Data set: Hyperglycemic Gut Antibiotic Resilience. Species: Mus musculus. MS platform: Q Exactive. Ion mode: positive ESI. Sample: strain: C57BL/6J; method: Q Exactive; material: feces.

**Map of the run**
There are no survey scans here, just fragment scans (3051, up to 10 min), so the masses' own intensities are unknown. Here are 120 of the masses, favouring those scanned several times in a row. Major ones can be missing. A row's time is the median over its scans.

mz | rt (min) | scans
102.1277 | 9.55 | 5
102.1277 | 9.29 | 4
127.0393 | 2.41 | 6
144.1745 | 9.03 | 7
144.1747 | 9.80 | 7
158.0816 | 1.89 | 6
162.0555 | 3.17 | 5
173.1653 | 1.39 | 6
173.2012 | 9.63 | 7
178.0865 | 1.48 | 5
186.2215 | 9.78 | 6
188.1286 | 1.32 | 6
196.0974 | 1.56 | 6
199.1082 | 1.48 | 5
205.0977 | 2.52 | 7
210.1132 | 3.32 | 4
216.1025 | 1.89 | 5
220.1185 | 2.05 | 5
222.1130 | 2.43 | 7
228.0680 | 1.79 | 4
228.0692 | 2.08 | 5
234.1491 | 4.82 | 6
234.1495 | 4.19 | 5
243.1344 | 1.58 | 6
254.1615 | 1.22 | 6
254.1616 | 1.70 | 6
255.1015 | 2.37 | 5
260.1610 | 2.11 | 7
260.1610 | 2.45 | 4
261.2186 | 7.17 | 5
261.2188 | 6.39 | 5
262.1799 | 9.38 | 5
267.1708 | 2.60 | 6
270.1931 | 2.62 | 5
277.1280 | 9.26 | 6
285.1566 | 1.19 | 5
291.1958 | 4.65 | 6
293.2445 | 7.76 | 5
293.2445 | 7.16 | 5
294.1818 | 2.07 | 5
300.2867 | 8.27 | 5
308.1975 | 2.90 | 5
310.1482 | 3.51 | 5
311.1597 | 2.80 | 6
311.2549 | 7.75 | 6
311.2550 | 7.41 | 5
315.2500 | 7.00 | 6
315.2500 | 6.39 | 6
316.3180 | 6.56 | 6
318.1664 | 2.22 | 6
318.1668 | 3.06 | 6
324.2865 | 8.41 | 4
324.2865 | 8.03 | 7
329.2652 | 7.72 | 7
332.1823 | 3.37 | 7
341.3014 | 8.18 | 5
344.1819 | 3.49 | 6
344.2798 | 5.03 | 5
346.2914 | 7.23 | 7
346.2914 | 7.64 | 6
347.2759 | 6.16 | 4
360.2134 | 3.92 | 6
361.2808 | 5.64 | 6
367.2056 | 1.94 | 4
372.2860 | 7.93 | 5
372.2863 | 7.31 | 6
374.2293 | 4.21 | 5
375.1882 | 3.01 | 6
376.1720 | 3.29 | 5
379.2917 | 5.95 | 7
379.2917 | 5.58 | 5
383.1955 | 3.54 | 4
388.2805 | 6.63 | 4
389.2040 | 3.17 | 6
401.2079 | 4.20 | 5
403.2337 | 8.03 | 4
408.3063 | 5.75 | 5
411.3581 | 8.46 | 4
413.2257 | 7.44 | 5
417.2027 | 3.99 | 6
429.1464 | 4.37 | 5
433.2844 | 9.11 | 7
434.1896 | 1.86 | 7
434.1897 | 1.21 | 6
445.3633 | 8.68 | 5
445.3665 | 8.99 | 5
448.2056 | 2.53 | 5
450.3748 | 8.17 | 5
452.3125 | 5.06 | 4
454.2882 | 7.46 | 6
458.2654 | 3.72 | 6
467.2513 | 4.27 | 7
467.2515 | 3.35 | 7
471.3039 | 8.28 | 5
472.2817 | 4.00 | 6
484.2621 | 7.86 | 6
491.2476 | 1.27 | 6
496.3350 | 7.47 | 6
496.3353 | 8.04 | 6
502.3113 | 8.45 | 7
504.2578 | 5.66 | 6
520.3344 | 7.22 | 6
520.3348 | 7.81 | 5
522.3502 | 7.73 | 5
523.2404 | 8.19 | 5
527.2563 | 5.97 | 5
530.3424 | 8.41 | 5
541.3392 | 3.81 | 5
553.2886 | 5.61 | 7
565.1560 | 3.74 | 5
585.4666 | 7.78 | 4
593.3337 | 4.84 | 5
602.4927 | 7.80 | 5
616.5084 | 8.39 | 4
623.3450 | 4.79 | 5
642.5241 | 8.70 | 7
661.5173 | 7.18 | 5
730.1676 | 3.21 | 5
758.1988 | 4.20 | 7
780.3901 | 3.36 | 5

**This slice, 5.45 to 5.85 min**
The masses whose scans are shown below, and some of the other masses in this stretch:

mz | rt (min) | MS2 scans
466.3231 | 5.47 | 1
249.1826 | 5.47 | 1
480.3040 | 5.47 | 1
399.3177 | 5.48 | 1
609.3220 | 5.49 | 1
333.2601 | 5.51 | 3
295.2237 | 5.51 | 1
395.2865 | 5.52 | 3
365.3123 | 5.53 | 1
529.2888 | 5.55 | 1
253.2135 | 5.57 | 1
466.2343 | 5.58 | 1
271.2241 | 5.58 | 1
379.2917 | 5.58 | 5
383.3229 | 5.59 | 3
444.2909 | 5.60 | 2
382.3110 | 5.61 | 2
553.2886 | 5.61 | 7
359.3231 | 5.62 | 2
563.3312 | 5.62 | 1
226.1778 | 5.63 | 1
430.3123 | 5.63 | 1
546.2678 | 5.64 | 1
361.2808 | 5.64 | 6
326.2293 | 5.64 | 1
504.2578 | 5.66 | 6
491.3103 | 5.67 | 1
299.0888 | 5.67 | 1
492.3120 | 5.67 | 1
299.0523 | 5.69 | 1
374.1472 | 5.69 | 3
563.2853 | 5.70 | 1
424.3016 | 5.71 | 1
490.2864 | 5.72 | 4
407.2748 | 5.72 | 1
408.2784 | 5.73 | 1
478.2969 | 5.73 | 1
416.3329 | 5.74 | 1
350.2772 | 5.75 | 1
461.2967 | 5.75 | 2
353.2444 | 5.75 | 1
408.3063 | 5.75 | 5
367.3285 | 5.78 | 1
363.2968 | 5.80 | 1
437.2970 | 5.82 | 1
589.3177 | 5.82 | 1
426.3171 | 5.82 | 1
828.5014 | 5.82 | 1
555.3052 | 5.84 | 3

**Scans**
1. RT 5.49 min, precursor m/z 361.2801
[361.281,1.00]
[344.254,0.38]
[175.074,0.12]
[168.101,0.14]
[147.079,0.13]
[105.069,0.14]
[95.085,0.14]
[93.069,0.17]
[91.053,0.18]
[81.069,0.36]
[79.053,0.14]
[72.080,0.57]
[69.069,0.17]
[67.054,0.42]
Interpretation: Losses from the precursor: NH3 to 344.254. Ranked ion formulas (unconfirmed): C17H37N4O4+, score 0.90. Top candidate: [M+H]+ of C17H36N4O4. If C17H37N4O4+: fragments: 344.254 C17H34N3O4+, 105.069 C8H9+, 95.085 C7H11+, 93.069 C7H9+, 91.053 C7H7+, 81.069 C6H9+, 79.053 C6H7+, 72.080 C4H10N+, 69.069 C5H9+, 67.054 C5H7+. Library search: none.

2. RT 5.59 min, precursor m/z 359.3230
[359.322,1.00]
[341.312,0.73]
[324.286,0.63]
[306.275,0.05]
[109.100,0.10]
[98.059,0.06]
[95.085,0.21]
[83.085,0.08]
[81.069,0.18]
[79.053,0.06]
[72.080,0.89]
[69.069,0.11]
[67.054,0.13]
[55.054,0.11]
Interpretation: Ion C20H43N2O3+, likely [M+H]+ of C20H42N2O3; structure open. A better scan would help confirm this.
Assigned peaks:
- 55.054 C4H7+
- 67.054 C5H7+
- 69.069 C5H9+
- 72.080 C4H10N+
- 79.053 C6H7+
- 81.069 C6H9+
- 83.085 C6H11+
- 95.085 C7H11+
- 98.059 C5H8NO+
- 109.100 C8H13+
- 324.286 C20H38NO2+ (loss of H2O + NH3)
- 341.312 C20H41N2O2+ (loss of H2O)
Possible structures for C20H42N2O3 [M+H]+ (probability):
- 7% NCCCCNC(=O)CCCCCCCCC(O)CCCCCCO (in silico)
- 6% NCCCCNC(=O)CCCCCCCC(O)CCCCCCCO (in silico)
- 87% something else

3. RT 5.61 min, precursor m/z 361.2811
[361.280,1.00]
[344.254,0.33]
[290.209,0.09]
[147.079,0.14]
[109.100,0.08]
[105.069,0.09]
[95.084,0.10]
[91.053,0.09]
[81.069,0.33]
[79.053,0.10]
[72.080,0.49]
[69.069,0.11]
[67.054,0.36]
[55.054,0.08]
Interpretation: Ion formula probably C22H37N2O2+.
Assigned peaks:
- 55.054 C4H7+
- 67.054 C5H7+
- 69.069 C5H9+
- 72.080 C4H10N+
- 79.053 C6H7+
- 81.069 C6H9+
- 91.053 C7H7+
- 95.084 C7H11+
- 105.069 C8H9+
- 109.100 C8H13+
- 147.079 C10H11O+
- 290.209 C18H28NO2+ (loss of C4H9N)

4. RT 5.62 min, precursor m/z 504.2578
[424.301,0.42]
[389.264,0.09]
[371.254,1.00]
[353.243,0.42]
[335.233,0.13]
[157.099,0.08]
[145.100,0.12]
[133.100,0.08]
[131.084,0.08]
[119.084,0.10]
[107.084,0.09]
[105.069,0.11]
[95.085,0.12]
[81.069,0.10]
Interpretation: Composition C24H42NO8S+; not identified further.
Assigned peaks:
- 81.069 C6H9+
- 95.085 C7H11+
- 105.069 C8H9+
- 107.084 C8H11+
- 119.084 C9H11+
- 131.084 C10H11+
- 133.100 C10H13+
- 145.100 C11H13+
- 157.099 C12H13+
- 424.301 C24H42NO5+ (loss of SO3)

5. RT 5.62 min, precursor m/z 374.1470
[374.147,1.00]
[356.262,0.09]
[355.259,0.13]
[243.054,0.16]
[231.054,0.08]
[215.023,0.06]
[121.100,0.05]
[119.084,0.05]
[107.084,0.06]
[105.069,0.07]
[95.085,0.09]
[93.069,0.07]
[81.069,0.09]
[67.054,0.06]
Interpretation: No formula scored well. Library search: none.

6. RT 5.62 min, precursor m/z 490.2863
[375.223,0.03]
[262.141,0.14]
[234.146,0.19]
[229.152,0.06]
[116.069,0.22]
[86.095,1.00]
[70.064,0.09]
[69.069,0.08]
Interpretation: Ion C26H40N3O6+, likely [M+H]+ of C26H39N3O6; structure open. Class: Carboxylic acids and derivatives.
Assigned peaks:
- 69.069 C5H9+
- 70.064 C4H8N+
- 86.095 C5H12N+
- 116.069 C5H10NO2+
- 229.152 C11H21N2O3+

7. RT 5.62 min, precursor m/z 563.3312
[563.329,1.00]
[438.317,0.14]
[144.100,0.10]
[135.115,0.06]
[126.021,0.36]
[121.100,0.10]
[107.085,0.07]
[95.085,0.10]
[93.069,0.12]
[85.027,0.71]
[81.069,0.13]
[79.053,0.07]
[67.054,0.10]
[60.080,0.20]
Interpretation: Ion C27H51N2O8S+, likely [M+H]+ of C27H50N2O8S; structure open. A better scan would help confirm this.
Assigned peaks:
- 60.080 C3H10N+
- 67.054 C5H7+
- 79.053 C6H7+
- 81.069 C6H9+
- 85.027 C4H5O2+
- 93.069 C7H9+
- 95.085 C7H11+
- 107.085 C8H11+
- 121.100 C9H13+
- 126.021 C2H8NO3S+
- 135.115 C10H15+
- 144.100 C7H14NO2+
- 563.329 precursor
Possible structures for C27H50N2O8S [M+H]+ (probability):
- 15% C[N+](C)(C)CC(CC(=O)[O-])OC(=O)CCCCCCCC=CCCCCCCCC(=O)NCCS(=O)(=O)O (in silico)
- 85% something else

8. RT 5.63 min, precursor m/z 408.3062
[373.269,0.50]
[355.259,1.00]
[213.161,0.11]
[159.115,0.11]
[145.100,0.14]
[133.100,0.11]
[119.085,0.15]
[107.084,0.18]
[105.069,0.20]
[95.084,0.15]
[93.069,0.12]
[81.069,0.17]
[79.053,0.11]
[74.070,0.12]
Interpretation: Ion formula probably C24H42NO4+. A better scan would help confirm this.
Assigned peaks:
- 79.053 C6H7+
- 81.069 C6H9+
- 93.069 C7H9+
- 95.084 C7H11+
- 105.069 C8H9+
- 107.084 C8H11+
- 119.085 C9H11+
- 133.100 C10H13+
- 145.100 C11H13+
- 159.115 C12H15+
- 213.161 C16H21+
- 355.259 C24H35O2+ (loss of 2 H2O + NH3)
Possible structures for C24H38O4 [M+NH4]+ (probability):
- 21% Apocholic acid, CC(CCC(=O)O)C1CCC2=C3CCC4CC(O)CCC4(C)C3CC(O)C21C
- 79% something else

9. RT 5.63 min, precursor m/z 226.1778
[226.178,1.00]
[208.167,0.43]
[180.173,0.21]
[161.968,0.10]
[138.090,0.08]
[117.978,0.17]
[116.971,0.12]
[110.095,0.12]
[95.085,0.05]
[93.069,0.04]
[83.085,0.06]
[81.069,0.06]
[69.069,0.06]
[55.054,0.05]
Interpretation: Ion formula probably C13H24NO2+.
Assigned peaks:
- 55.054 C4H7+
- 69.069 C5H9+
- 81.069 C6H9+
- 83.085 C6H11+
- 93.069 C7H9+
- 95.085 C7H11+
- 110.095 C7H12N+
- 138.090 C8H12NO+ (loss of C5H12O)
- 180.173 C12H22N+ (loss of CH2O2)
- 208.167 C13H22NO+ (loss of H2O)
- 226.178 precursor

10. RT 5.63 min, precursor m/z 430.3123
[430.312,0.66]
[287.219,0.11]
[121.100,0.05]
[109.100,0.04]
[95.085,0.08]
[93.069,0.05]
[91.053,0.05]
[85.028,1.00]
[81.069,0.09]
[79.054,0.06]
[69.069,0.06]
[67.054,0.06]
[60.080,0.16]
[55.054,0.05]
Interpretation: Probably CAR 16:1;O2, C23H43NO6, as [M+H]+.
Assigned peaks:
- 55.054 C4H7+
- 60.080 C3H10N+
- 67.054 C5H7+
- 69.069 C5H9+
- 79.054 C6H7+
- 81.069 C6H9+
- 85.028 C4H5O2+
- 91.053 C7H7+
- 93.069 C7H9+
- 95.085 C7H11+
- 109.100 C8H13+
- 121.100 C9H13+
- 287.219 C16H31O4+
- 430.312 precursor

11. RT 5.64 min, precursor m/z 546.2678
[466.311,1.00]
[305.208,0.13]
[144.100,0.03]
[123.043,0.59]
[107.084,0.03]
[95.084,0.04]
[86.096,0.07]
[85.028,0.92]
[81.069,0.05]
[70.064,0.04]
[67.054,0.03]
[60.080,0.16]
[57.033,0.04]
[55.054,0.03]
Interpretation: Ion C26H44NO9S+, likely [M+H]+ of C26H43NO9S; structure open. A better scan would help confirm this.
Assigned peaks:
- 60.080 C3H10N+
- 81.069 C6H9+
- 85.028 C4H5O2+
- 86.096 C5H12N+
- 123.043 C7H7O2+
- 305.208 C19H29O3+
- 466.311 C26H44NO6+ (loss of SO3)
Possible structures for C26H43NO9S [M+H]+ (probability):
- 18% C[N+](C)(C)CC(CC(=O)[O-])OC(=O)CCCCCCCCCCCCc1cc(O)cc(OS(=O)(=O)O)c1 (in silico)
- 82% something else

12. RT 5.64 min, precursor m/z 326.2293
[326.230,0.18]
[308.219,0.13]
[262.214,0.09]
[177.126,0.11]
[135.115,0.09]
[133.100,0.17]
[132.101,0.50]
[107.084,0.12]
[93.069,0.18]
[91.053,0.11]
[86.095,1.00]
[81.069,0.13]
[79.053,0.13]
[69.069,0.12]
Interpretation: Ion C18H32NO4+, likely [M+H]+ of C18H31NO4; structure open. Class: Carboxylic acids and derivatives.
Assigned peaks:
- 69.069 C5H9+
- 79.053 C6H7+
- 81.069 C6H9+
- 86.095 C5H12N+
- 91.053 C7H7+
- 93.069 C7H9+
- 107.084 C8H11+
- 132.101 C6H14NO2+
- 133.100 C10H13+
- 135.115 C10H15+
- 177.126 C12H17O+
- 308.219 C18H30NO3+ (loss of H2O)
- 326.230 precursor
Possible structures for C18H31NO4 [M+H]+ (probability):
- 21% N-<9,10-dihydrojasmonoyl>-(S)-isoleucine, CCCCCC1C(=O)CCC1CC(=O)NC(C(=O)O)C(C)CC
- 79% something else

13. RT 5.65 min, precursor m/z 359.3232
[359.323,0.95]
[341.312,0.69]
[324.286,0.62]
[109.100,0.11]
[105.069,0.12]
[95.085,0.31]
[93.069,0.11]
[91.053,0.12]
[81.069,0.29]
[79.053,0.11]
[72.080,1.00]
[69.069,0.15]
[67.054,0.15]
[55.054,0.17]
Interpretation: Ion C20H43N2O3+, likely [M+H]+ of C20H42N2O3; structure open. A better scan would help confirm this.
Assigned peaks:
- 55.054 C4H7+
- 67.054 C5H7+
- 69.069 C5H9+
- 72.080 C4H10N+
- 79.053 C6H7+
- 81.069 C6H9+
- 91.053 C7H7+
- 93.069 C7H9+
- 95.085 C7H11+
- 105.069 C8H9+
- 109.100 C8H13+
- 324.286 C20H38NO2+ (loss of H2O + NH3)
- 341.312 C20H41N2O2+ (loss of H2O)
- 359.323 precursor
Possible structures for C20H42N2O3 [M+H]+ (probability):
- 7% NCCCCNC(=O)CCCCCCCCC(O)CCCCCCO (in silico)
- 6% NCCCCNC(=O)CCCCCCCC(O)CCCCCCCO (in silico)
- 87% something else

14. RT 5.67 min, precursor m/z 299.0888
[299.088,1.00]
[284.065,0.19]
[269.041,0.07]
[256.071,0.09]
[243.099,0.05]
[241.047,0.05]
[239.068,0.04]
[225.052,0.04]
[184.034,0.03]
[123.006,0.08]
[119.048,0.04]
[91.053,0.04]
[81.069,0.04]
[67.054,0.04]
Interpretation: Composition C17H15O5+; not identified further. A better scan would help confirm this.
Assigned peaks:
- 67.054 C5H7+
- 81.069 C6H9+
- 91.053 C7H7+
- 119.048 C8H7O+
- 225.052 C14H9O3+ (loss of C3H6O2)
- 239.068 C15H11O3+ (loss of C2H4O2)
- 241.047 C14H9O4+ (loss of C3H6O)
- 243.099 C15H15O3+ (loss of C2O2)
- 299.088 precursor

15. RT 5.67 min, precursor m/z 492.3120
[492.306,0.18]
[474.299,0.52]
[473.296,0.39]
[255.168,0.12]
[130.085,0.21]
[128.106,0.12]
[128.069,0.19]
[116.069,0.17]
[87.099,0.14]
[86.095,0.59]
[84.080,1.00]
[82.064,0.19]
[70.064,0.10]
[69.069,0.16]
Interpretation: Ion formula probably C27H43N2O6+. What was isolated is the M+1 isotope of that ion.

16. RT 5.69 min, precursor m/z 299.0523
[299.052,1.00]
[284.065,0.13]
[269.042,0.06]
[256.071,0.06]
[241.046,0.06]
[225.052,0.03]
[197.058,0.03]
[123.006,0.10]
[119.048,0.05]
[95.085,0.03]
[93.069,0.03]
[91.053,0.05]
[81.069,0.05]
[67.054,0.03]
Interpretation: Composition C16H11O6+; not identified further. A better scan would help confirm this.

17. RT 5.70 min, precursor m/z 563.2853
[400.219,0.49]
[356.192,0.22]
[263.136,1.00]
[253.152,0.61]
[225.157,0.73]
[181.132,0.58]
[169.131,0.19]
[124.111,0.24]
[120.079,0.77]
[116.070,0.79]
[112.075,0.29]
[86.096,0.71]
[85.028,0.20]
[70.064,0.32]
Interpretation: Ion C28H43N4O6S+, likely [M+H]+ of C28H42N4O6S; structure open. A better scan would help confirm this.
Assigned peaks:
- 70.064 C4H8N+
- 85.028 C4H5O2+
- 86.096 C5H12N+
- 112.075 C6H10NO+
- 116.070 C5H10NO2+
- 120.079 C8H10N+
- 124.111 C8H14N+
- 181.132 C10H17N2O+

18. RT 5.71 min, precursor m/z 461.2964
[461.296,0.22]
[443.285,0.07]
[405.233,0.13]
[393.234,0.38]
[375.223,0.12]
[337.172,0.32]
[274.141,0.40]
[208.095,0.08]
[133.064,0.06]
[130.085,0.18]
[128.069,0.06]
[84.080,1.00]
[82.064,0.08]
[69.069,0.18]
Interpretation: Ion formula probably C26H41N2O5+. A better scan would help confirm this.
Assigned peaks:
- 69.069 C5H9+
- 82.064 C5H8N+
- 84.080 C5H10N+
- 128.069 C6H10NO2+
- 130.085 C6H12NO2+
- 133.064 C9H9O+
- 208.095 C11H14NO3+
- 274.141 C16H20NO3+
- 337.172 C17H25N2O5+
- 375.223 C21H31N2O4+ (loss of C5H10O)
- 443.285 C26H39N2O4+ (loss of H2O)
- 461.296 precursor

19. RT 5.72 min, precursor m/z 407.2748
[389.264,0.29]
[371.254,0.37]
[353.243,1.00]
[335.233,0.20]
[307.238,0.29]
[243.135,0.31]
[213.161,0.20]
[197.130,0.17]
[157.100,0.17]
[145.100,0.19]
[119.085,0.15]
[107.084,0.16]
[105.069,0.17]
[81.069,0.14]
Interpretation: Likely 3-alpha-7-beta-12-keto, CC(CCC(=O)O)C1CCC2C3C(O)CC4CC(O)CCC4(C)C3CC(=O)C12C (C24H38O5, [M+H]+).
Assigned peaks:
- 81.069 C6H9+
- 105.069 C8H9+
- 107.084 C8H11+
- 119.085 C9H11+
- 145.100 C11H13+
- 157.100 C12H13+
- 197.130 C15H17+
- 213.161 C16H21+
- 335.233 C24H31O+
- 353.243 C24H33O2+ (loss of 3 H2O)
- 371.254 C24H35O3+ (loss of 2 H2O)
- 389.264 C24H37O4+ (loss of H2O)
Possible structures for C24H38O5 [M+H]+ (probability):
- 73% 3-alpha-7-beta-12-keto, CC(CCC(=O)O)C1CCC2C3C(O)CC4CC(O)CCC4(C)C3CC(=O)C12C
- 27% something else

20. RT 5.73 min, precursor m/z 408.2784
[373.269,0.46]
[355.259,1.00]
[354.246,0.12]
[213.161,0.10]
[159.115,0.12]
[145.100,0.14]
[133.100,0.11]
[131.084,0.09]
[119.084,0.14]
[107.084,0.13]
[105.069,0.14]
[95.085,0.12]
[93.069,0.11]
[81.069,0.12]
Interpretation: Losses from the precursor: 3 H2O to 354.246. No formula scored well. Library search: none.

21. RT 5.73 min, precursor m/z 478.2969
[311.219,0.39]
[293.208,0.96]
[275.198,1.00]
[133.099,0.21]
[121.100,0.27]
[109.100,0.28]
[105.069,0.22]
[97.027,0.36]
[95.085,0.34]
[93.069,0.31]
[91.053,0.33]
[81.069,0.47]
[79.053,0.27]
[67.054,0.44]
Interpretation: Ranked ion formulas (unconfirmed): C30H40NO4+, score 0.24. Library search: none.

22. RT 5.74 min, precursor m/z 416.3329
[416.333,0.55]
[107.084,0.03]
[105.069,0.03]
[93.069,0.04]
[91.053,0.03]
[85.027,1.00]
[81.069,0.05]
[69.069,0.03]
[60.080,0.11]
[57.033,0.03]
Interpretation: Ion C23H46NO5+, likely [M+H]+ of C23H45NO5; structure open. A better scan would help confirm this.
Assigned peaks:
- 60.080 C3H10N+
- 81.069 C6H9+
- 85.027 C4H5O2+
- 93.069 C7H9+
- 416.333 precursor

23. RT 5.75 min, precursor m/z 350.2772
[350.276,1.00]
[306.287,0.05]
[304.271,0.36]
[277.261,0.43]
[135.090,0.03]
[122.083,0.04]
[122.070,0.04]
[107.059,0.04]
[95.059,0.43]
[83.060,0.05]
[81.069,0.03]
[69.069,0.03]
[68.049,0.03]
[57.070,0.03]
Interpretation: Ion C20H36N3O2+, likely [M+H]+ of C20H35N3O2; structure open. Class: Carboxylic acids and derivatives.
Assigned peaks:
- 57.070 C4H9+
- 68.049 C4H6N+
- 69.069 C5H9+
- 81.069 C6H9+
- 83.060 C4H7N2+
- 95.059 C5H7N2+
- 107.059 C6H7N2+
- 122.070 C6H8N3+
- 135.090 C8H11N2+
- 277.261 C18H33N2+ (loss of C2H3NO2)
- 304.271 C19H34N3+ (loss of CH2O2)
- 306.287 C19H36N3+ (loss of CO2)
- 350.276 precursor

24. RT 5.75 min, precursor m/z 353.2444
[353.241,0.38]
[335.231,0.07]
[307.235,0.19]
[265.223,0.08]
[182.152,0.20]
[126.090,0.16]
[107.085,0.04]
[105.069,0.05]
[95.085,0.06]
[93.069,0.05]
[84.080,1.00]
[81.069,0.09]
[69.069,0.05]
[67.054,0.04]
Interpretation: Ion formula probably C19H33N2O4+.
Assigned peaks:
- 67.054 C5H7+
- 69.069 C5H9+
- 81.069 C6H9+
- 84.080 C5H10N+
- 93.069 C7H9+
- 95.085 C7H11+
- 105.069 C8H9+
- 107.085 C8H11+
- 126.090 C7H12NO+
- 182.152 C11H20NO+
- 307.235 C18H31N2O2+ (loss of CH2O2)
- 335.231 C19H31N2O3+ (loss of H2O)
- 353.241 precursor

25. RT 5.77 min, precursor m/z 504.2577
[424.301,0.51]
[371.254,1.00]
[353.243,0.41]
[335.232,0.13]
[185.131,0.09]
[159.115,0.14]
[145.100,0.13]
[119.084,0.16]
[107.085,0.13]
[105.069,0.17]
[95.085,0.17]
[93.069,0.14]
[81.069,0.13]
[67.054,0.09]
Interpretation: Ion formula probably C24H42NO8S+. Class: Steroids and steroid derivatives. A better scan would help confirm this.
Assigned peaks:
- 67.054 C5H7+
- 81.069 C6H9+
- 93.069 C7H9+
- 95.085 C7H11+
- 105.069 C8H9+
- 107.085 C8H11+
- 119.084 C9H11+
- 145.100 C11H13+
- 159.115 C12H15+
- 185.131 C14H17+
- 424.301 C24H42NO5+ (loss of SO3)

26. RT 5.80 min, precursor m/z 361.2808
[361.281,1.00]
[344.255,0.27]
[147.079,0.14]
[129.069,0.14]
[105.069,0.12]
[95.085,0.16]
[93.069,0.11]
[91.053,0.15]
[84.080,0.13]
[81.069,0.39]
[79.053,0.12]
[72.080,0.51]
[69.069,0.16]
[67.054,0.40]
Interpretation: Ion formula probably C22H37N2O2+. A better scan would help confirm this.
Assigned peaks:
- 67.054 C5H7+
- 69.069 C5H9+
- 72.080 C4H10N+
- 79.053 C6H7+
- 81.069 C6H9+
- 84.080 C5H10N+
- 91.053 C7H7+
- 93.069 C7H9+
- 95.085 C7H11+
- 105.069 C8H9+
- 129.069 C10H9+
- 147.079 C10H11O+
- 344.255 C22H34NO2+ (loss of NH3)
- 361.281 precursor

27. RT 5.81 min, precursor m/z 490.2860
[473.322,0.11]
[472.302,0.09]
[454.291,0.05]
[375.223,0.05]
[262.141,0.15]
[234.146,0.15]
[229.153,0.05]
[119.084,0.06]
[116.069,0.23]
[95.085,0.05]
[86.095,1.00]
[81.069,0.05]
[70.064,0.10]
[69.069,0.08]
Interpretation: Ion C26H40N3O6+, likely [M+H]+ of C26H39N3O6; structure open. Class: Carboxylic acids and derivatives. A better scan would help confirm this.
Assigned peaks:
- 69.069 C5H9+
- 70.064 C4H8N+
- 81.069 C6H9+
- 86.095 C5H12N+
- 95.085 C7H11+
- 116.069 C5H10NO2+
- 119.084 C9H11+
- 229.153 C11H21N2O3+
- 375.223 C21H31N2O4+

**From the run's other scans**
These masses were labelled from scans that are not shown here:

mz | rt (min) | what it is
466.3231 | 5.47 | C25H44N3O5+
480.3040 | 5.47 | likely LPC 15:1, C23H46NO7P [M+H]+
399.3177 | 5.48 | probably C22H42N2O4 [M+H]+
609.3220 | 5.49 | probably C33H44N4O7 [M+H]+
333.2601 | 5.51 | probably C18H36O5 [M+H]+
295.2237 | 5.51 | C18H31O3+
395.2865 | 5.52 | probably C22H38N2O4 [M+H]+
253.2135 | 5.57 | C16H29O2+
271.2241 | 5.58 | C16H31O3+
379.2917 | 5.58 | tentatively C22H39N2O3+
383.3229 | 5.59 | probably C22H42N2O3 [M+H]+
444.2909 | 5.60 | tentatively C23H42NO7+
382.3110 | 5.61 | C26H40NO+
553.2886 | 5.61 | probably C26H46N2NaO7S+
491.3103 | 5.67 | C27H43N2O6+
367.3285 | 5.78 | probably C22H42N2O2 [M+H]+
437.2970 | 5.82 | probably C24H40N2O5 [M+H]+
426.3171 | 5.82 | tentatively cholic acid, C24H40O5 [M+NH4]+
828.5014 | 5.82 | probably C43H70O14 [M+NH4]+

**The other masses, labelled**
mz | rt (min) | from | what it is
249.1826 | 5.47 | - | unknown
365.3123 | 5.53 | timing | probably [M+H-H2O]+ of the molecule that gives 383.3229 (C22H42N2O3)
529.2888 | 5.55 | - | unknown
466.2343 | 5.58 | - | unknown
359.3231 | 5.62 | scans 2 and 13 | probably C20H42N2O3 [M+H]+
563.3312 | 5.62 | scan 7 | probably C27H50N2O8S [M+H]+
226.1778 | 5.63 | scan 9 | tentatively C13H24NO2+
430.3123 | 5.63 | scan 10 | likely CAR 16:1;O2, C23H43NO6 [M+H]+
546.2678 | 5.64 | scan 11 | probably C26H43NO9S [M+H]+
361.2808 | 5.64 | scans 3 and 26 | tentatively C22H37N2O2+
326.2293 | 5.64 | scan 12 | probably C18H31NO4 [M+H]+
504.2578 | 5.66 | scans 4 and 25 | C24H42NO8S+
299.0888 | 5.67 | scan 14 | probably C17H15O5+
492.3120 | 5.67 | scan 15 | perhaps an isotope peak of C27H43N2O6+
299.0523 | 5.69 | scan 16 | probably C16H11O6+
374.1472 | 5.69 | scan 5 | unknown
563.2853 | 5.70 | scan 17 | probably C28H42N4O6S [M+H]+
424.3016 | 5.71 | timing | probably [M+NH4]+ of the molecule that gives 407.2748 (likely 3-alpha-7-beta-12-keto)
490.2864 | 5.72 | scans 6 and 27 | probably C26H39N3O6 [M+H]+
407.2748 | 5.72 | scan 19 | likely 3-alpha-7-beta-12-keto, C24H38O5 [M+H]+
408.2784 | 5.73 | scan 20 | unknown
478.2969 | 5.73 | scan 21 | unknown
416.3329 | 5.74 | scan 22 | probably C23H45NO5 [M+H]+
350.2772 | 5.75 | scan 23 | probably C20H35N3O2 [M+H]+
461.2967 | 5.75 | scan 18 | tentatively C26H41N2O5+
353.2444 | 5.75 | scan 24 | tentatively C19H33N2O4+
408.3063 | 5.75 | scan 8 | tentatively C24H42NO4+
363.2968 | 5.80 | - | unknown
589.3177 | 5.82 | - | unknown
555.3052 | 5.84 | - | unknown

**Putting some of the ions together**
- At 5.59 min, 2 masses probably come from one molecule, C22H42N2O3: 383.3229 [M+H]+ and 365.3123 [M+H-H2O]+.
- At 5.72 min, 2 masses probably come from one molecule, likely 3-alpha-7-beta-12-keto (C24H38O5): 407.2748 [M+H]+ and 424.3016 [M+NH4]+.